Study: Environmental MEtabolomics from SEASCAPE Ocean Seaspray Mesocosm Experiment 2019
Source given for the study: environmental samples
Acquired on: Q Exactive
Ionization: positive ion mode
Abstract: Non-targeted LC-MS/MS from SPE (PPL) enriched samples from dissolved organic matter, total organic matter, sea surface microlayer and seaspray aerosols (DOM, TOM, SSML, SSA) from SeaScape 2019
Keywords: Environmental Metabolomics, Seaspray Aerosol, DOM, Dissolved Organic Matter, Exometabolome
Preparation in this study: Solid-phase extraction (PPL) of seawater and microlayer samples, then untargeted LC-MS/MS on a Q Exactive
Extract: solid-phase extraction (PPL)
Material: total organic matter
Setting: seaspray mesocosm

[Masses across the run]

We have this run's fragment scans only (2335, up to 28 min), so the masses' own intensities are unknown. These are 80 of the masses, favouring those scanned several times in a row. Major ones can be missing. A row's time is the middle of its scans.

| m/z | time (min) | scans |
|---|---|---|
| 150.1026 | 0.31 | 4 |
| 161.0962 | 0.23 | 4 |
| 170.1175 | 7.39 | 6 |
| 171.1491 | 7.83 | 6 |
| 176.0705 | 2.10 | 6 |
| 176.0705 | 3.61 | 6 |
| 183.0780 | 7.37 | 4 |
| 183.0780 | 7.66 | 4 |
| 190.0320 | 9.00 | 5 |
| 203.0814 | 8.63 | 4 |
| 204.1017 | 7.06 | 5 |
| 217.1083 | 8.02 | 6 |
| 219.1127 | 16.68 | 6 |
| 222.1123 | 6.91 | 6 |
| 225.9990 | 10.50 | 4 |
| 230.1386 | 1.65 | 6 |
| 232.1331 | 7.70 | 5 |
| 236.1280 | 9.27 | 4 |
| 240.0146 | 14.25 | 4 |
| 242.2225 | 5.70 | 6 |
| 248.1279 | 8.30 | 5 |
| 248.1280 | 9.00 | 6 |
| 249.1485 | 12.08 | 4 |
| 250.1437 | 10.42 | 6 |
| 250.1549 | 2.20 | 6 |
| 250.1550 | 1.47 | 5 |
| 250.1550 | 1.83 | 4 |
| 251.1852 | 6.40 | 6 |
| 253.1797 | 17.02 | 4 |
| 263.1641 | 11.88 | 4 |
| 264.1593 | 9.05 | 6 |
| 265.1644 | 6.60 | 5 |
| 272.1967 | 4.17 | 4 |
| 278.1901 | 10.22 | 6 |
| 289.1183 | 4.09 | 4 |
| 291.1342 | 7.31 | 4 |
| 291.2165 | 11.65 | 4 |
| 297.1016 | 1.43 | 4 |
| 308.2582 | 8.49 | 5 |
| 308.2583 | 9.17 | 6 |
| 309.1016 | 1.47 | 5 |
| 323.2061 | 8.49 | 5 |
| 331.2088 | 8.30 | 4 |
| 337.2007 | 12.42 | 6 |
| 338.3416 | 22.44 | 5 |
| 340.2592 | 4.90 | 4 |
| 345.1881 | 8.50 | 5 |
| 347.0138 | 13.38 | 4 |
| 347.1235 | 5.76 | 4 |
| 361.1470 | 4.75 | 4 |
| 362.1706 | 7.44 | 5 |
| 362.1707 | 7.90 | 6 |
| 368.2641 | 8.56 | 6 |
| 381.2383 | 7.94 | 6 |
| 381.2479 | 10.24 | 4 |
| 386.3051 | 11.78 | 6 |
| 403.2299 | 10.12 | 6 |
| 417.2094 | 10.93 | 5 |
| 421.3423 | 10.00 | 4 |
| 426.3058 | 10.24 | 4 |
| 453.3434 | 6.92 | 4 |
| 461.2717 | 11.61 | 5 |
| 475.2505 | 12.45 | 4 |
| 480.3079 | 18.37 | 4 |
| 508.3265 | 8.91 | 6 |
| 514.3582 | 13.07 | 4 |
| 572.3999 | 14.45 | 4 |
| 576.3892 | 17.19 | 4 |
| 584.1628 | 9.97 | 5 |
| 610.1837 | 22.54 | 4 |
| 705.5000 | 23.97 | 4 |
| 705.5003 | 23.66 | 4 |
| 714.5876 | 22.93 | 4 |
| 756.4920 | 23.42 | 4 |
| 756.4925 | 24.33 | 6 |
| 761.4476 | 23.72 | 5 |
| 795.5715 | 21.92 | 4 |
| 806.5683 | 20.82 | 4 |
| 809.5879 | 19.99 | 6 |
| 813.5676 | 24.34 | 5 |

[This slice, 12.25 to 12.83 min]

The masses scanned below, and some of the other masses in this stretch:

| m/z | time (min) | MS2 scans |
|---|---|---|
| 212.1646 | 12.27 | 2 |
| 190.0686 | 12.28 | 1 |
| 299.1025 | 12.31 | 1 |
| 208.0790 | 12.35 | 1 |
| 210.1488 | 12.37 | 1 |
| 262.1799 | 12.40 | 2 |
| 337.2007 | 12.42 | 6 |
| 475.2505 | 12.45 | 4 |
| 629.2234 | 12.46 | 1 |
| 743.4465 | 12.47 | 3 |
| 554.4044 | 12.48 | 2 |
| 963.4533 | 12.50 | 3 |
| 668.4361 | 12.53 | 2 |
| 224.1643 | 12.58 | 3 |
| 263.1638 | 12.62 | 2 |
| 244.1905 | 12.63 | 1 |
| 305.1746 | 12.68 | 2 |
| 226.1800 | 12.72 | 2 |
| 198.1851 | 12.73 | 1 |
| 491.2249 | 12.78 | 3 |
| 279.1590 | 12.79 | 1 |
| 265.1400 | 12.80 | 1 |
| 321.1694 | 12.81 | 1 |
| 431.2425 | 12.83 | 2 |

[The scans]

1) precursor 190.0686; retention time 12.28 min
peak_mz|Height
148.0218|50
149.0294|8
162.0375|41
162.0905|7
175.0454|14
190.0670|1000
The ion is C11H12NS+. Confidence 0.99. Class: Benzothiazoles.
Assigned peaks: 148.0218 C8H6NS+ (C3H6 lost) | 149.0294 C8H7NS+• | 162.0375 C9H8NS+ (C2H4 lost) | 175.0454 C10H9NS+• | 190.0670 C11H12NS+ precursor

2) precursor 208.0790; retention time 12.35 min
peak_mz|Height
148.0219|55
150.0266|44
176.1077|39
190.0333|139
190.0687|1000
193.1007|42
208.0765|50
Ion C11H14NOS+, likely [M+H]+ of C11H13NOS; structure open. Confidence 0.78. Class: Benzothiazoles.
Assigned peaks: 148.0219 C8H6NS+ (C3H8O lost) | 190.0687 C11H12NS+ (H2O lost) | 208.0765 C11H14NOS+ precursor

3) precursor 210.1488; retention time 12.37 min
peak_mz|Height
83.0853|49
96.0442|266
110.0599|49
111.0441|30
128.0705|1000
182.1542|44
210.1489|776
The ion is C12H20NO2+. Confidence 1.00.
Assigned peaks: 83.0853 C6H11+ (C6H9NO2 lost) | 96.0442 C5H6NO+ (C7H14O lost) | 110.0599 C6H8NO+ (C6H12O lost) | 128.0705 C6H10NO2+ (C6H10 lost) | 182.1542 C11H20NO+ (CO lost) | 210.1489 C12H20NO2+ precursor

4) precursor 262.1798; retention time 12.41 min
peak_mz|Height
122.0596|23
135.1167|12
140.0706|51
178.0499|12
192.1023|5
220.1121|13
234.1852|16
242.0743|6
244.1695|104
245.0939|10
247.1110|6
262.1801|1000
The ion is C16H24NO2+. Confidence 1.00.
Assigned peaks: 122.0596 C7H8NO+ (C9H16O lost) | 135.1167 C10H15+ (C6H9NO2 lost) | 140.0706 C7H10NO2+ (C9H14 lost) | 192.1023 C11H14NO2+ (C5H10 lost) | 234.1852 C15H24NO+ (CO lost) | 244.1695 C16H22NO+ (H2O lost) | 262.1801 C16H24NO2+ precursor

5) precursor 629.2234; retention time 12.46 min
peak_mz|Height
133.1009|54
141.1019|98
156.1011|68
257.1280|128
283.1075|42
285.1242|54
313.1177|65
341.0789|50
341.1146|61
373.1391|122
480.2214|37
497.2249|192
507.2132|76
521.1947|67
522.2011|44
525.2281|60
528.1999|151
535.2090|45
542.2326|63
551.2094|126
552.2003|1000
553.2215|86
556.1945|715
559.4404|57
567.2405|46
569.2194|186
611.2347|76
Small ions: 141.1019 C7H13N2O+, 133.1009 C10H13+. Candidate ion formulas, none certain: C25H37N6O11S+ 0.09.

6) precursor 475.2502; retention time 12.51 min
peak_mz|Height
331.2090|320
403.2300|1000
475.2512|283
Ion formula probably C21H40NaO10+. Confidence 0.56.
Possible structures for C21H40O10 [M+Na]+ (probability): CCCCCC(=O)OCCOCCOCCOCCOCCOCCOCCC(=O)O: 10% | C=CC(=O)OCCOCCOCCOCCOCCOCCOCCOCCOCC: 4% | not listed: 86%
Assigned peaks: 331.2090 C15H32NaO6+ (C6H8O4 lost) | 403.2300 C18H36NaO8+ (C3H4O2 lost) | 475.2512 C21H40NaO10+ precursor

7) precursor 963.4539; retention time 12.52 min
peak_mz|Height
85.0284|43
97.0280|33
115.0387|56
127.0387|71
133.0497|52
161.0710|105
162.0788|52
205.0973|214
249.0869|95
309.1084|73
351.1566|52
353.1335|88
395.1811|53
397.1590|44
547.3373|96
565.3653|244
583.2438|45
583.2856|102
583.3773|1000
Small ions: 133.0497 C5H9O4+, 127.0387 C6H7O3+, 115.0387 C5H7O3+.

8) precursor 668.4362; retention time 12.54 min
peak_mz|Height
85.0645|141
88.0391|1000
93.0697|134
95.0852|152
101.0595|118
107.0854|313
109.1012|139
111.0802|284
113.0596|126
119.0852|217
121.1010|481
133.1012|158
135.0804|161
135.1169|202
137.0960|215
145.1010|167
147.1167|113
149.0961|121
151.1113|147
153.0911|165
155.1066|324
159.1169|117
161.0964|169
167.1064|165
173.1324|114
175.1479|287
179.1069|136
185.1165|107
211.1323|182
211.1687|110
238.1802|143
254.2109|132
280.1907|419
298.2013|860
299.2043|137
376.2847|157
Ion formula probably C36H62NO10+. Confidence 0.85.
Assigned peaks: 85.0645 C5H9O+ | 88.0391 C3H6NO2+ | 93.0697 C7H9+ | 95.0852 C7H11+ | 101.0595 C5H9O2+ | 107.0854 C8H11+ | 109.1012 C8H13+ | 111.0802 C7H11O+ | 113.0596 C6H9O2+ | 119.0852 C9H11+ | 121.1010 C9H13+ | 133.1012 C10H13+ | 135.0804 C9H11O+ | 135.1169 C10H15+ | 137.0960 C9H13O+ | 145.1010 C11H13+ | 147.1167 C11H15+ | 149.0961 C10H13O+ | 151.1113 C10H15O+ | 153.0911 C9H13O2+ | 155.1066 C9H15O2+ | 159.1169 C12H15+ | 161.0964 C11H13O+ | 167.1064 C10H15O2+ | 173.1324 C13H17+ | 175.1479 C13H19+ | 179.1069 C11H15O2+ | 185.1165 C10H17O3+ | 211.1323 C12H19O3+ | 211.1687 C13H23O2+ | 238.1802 C14H24NO2+ | 254.2109 C15H28NO2+ | 280.1907 C16H26NO3+ | 298.2013 C16H28NO4+ | 376.2847 C23H38NO3+

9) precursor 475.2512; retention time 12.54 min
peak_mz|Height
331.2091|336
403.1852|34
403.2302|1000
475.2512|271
Ion formula probably C21H40NaO10+. Confidence 0.56.
Possible structures for C21H40O10 [M+Na]+ (probability): CCCCCC(=O)OCCOCCOCCOCCOCCOCCOCCC(=O)O: 10% | C=CC(=O)OCCOCCOCCOCCOCCOCCOCCOCCOCC: 4% | not listed: 86%
Assigned peaks: 331.2091 C15H32NaO6+ (C6H8O4 lost) | 403.2302 C18H36NaO8+ (C3H4O2 lost) | 475.2512 C21H40NaO10+ precursor

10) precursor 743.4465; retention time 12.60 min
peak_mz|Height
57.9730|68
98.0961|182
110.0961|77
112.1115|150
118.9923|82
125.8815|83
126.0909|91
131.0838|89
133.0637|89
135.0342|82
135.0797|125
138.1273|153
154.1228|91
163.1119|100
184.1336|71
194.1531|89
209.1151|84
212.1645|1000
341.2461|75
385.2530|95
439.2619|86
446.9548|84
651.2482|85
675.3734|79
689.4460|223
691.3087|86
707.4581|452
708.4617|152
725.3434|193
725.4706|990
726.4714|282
Small ions: 163.1119 C11H15O+, 154.1228 C9H16NO+, 138.1273 C9H16N+, 126.0909 C7H12NO+, 112.1115 C7H14N+, 110.0961 C7H12N+, 98.0961 C6H12N+.

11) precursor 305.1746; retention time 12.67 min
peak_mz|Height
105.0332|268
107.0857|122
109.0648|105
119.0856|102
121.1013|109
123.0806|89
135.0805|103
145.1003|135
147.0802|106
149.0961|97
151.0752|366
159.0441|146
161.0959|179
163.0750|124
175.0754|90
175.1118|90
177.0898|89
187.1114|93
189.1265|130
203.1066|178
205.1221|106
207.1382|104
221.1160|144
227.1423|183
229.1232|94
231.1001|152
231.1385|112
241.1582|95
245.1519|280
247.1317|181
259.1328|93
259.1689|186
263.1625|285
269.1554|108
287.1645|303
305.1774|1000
Neutral losses: H2O to 287.1645, CH2O2 to 259.1689, C2H6O to 259.1328, CH2O2 + H2O to 241.1582. Small ions: 149.0961 C10H13O+, 135.0805 C9H11O+, 123.0806 C8H11O+, 121.1013 C9H13+, 119.0856 C9H11+, 109.0648 C7H9O+, 107.0857 C8H11+.

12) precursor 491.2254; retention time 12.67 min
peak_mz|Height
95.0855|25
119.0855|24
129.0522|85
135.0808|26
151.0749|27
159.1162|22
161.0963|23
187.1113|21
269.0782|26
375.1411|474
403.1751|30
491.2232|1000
Ion formula probably C24H36NaO9+. Confidence 0.89.
Assigned peaks: 95.0855 C7H11+ | 119.0855 C9H11+ | 129.0522 C4H10NaO3+ | 135.0808 C9H11O+ | 151.0749 C9H11O2+ | 159.1162 C12H15+ | 161.0963 C11H13O+ | 187.1113 C13H15O+ | 269.0782 C14H14NaO4+ | 375.1411 C18H24NaO7+ (C6H12O2 lost) | 403.1751 C22H27O7+ | 491.2232 C24H36NaO9+ precursor

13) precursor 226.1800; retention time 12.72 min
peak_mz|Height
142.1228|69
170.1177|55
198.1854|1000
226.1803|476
Tentatively 5-(dibutylamino)-5-oxopentanoic acid, CCCCN(CCCC)C(=O)CCCC(=O)O or a related isomer (C13H25NO3, [M+H-H2O]+). Confidence 0.52. Class: Fatty Acyls.
Possible structures for C13H25NO3 [M+H-H2O]+ (probability): 5-(dibutylamino)-5-oxopentanoic acid, CCCCN(CCCC)C(=O)CCCC(=O)O: 36% | 5-[bis(2-methylpropyl)amino]-5-oxopentanoic acid, CC(C)CN(CC(C)C)C(=O)CCCC(=O)O: 6% | not listed: 58%
Assigned peaks: 142.1228 C8H16NO+ (C5H8O lost) | 170.1177 C9H16NO2+ (C4H8 lost) | 198.1854 C12H24NO+ (CO lost) | 226.1803 C13H24NO2+ precursor

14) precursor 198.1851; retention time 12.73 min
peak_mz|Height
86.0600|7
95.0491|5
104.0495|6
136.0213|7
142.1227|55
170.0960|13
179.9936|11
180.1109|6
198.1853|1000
The ion is C12H24NO+. Possibly formed in the source. Confidence 0.91.
Assigned peaks: 86.0600 C4H8NO+ (C8H16 lost) | 95.0491 C6H7O+ | 142.1227 C8H16NO+ (C4H8 lost) | 198.1853 C12H24NO+ precursor

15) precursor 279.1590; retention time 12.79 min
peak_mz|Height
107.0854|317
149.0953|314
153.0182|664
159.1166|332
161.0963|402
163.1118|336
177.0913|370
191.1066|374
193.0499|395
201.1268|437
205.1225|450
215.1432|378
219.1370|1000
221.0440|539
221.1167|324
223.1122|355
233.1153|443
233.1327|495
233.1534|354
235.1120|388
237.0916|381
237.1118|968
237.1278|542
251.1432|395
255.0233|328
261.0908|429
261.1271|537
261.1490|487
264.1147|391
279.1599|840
The ion is C16H23O4+. Confidence 1.00.
Assigned peaks: 107.0854 C8H11+ (C8H12O4 lost) | 149.0953 C10H13O+ (C6H10O3 lost) | 153.0182 C7H5O4+ (C9H18 lost) | 159.1166 C12H15+ (C4H8O4 lost) | 161.0963 C11H13O+ (C5H10O3 lost) | 163.1118 C11H15O+ (C5H8O3 lost) | 177.0913 C11H13O2+ (C5H10O2 lost) | 191.1066 C12H15O2+ (C4H8O2 lost) | 193.0499 C10H9O4+ (C6H14 lost) | 201.1268 C14H17O+ (C2H6O3 lost) | 205.1225 C13H17O2+ (C3H6O2 lost) | 215.1432 C15H19O+ (CH2O2 + H2O lost) | 219.1370 C14H19O2+ (C2H4O2 lost) | 221.1167 C13H17O3+ (C3H6O lost) | 233.1534 C15H21O2+ (CH2O2 lost) | 237.1118 C13H17O4+ (C3H6 lost) | 261.1490 C16H21O3+ (H2O lost) | 279.1599 C16H23O4+ precursor

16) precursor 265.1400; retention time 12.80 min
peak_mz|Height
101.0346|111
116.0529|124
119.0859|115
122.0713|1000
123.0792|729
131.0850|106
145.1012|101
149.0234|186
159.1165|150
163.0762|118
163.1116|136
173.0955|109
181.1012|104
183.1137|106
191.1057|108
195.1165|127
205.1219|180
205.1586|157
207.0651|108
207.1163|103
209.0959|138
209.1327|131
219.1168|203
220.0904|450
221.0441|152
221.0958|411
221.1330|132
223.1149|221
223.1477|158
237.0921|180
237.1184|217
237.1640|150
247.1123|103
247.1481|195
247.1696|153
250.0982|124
Small ions: 122.0713 C6H8N3+, 101.0346 C3H5N2O2+.

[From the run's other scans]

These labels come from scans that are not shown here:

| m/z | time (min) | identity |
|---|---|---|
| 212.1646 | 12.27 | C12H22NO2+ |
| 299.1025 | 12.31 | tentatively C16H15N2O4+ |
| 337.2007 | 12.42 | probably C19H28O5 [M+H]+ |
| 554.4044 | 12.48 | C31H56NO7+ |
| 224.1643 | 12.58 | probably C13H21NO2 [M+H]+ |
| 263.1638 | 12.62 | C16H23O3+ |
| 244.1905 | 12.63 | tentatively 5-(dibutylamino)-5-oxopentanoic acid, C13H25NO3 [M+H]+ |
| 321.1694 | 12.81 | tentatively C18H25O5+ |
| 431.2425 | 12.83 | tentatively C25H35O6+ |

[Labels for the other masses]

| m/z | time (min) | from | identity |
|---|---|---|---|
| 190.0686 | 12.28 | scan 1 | C11H12NS+ |
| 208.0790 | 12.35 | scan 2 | probably C11H13NOS [M+H]+ |
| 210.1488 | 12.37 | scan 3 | C12H20NO2+ |
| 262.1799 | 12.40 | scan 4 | C16H24NO2+ |
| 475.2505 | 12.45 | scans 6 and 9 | tentatively C21H40NaO10+ |
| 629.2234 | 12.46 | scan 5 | unlabelled |
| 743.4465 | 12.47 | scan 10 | unlabelled |
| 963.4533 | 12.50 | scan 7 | unlabelled |
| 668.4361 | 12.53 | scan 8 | tentatively C36H62NO10+ |
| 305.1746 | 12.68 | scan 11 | unlabelled |
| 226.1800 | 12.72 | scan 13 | tentatively 5-(dibutylamino)-5-oxopentanoic acid or an isomer, C13H25NO3 [M+H-H2O]+ |
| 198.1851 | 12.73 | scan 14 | C12H24NO+ |
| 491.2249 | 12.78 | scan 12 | tentatively C24H36NaO9+ |
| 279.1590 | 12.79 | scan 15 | C16H23O4+ |
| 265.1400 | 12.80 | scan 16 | unlabelled |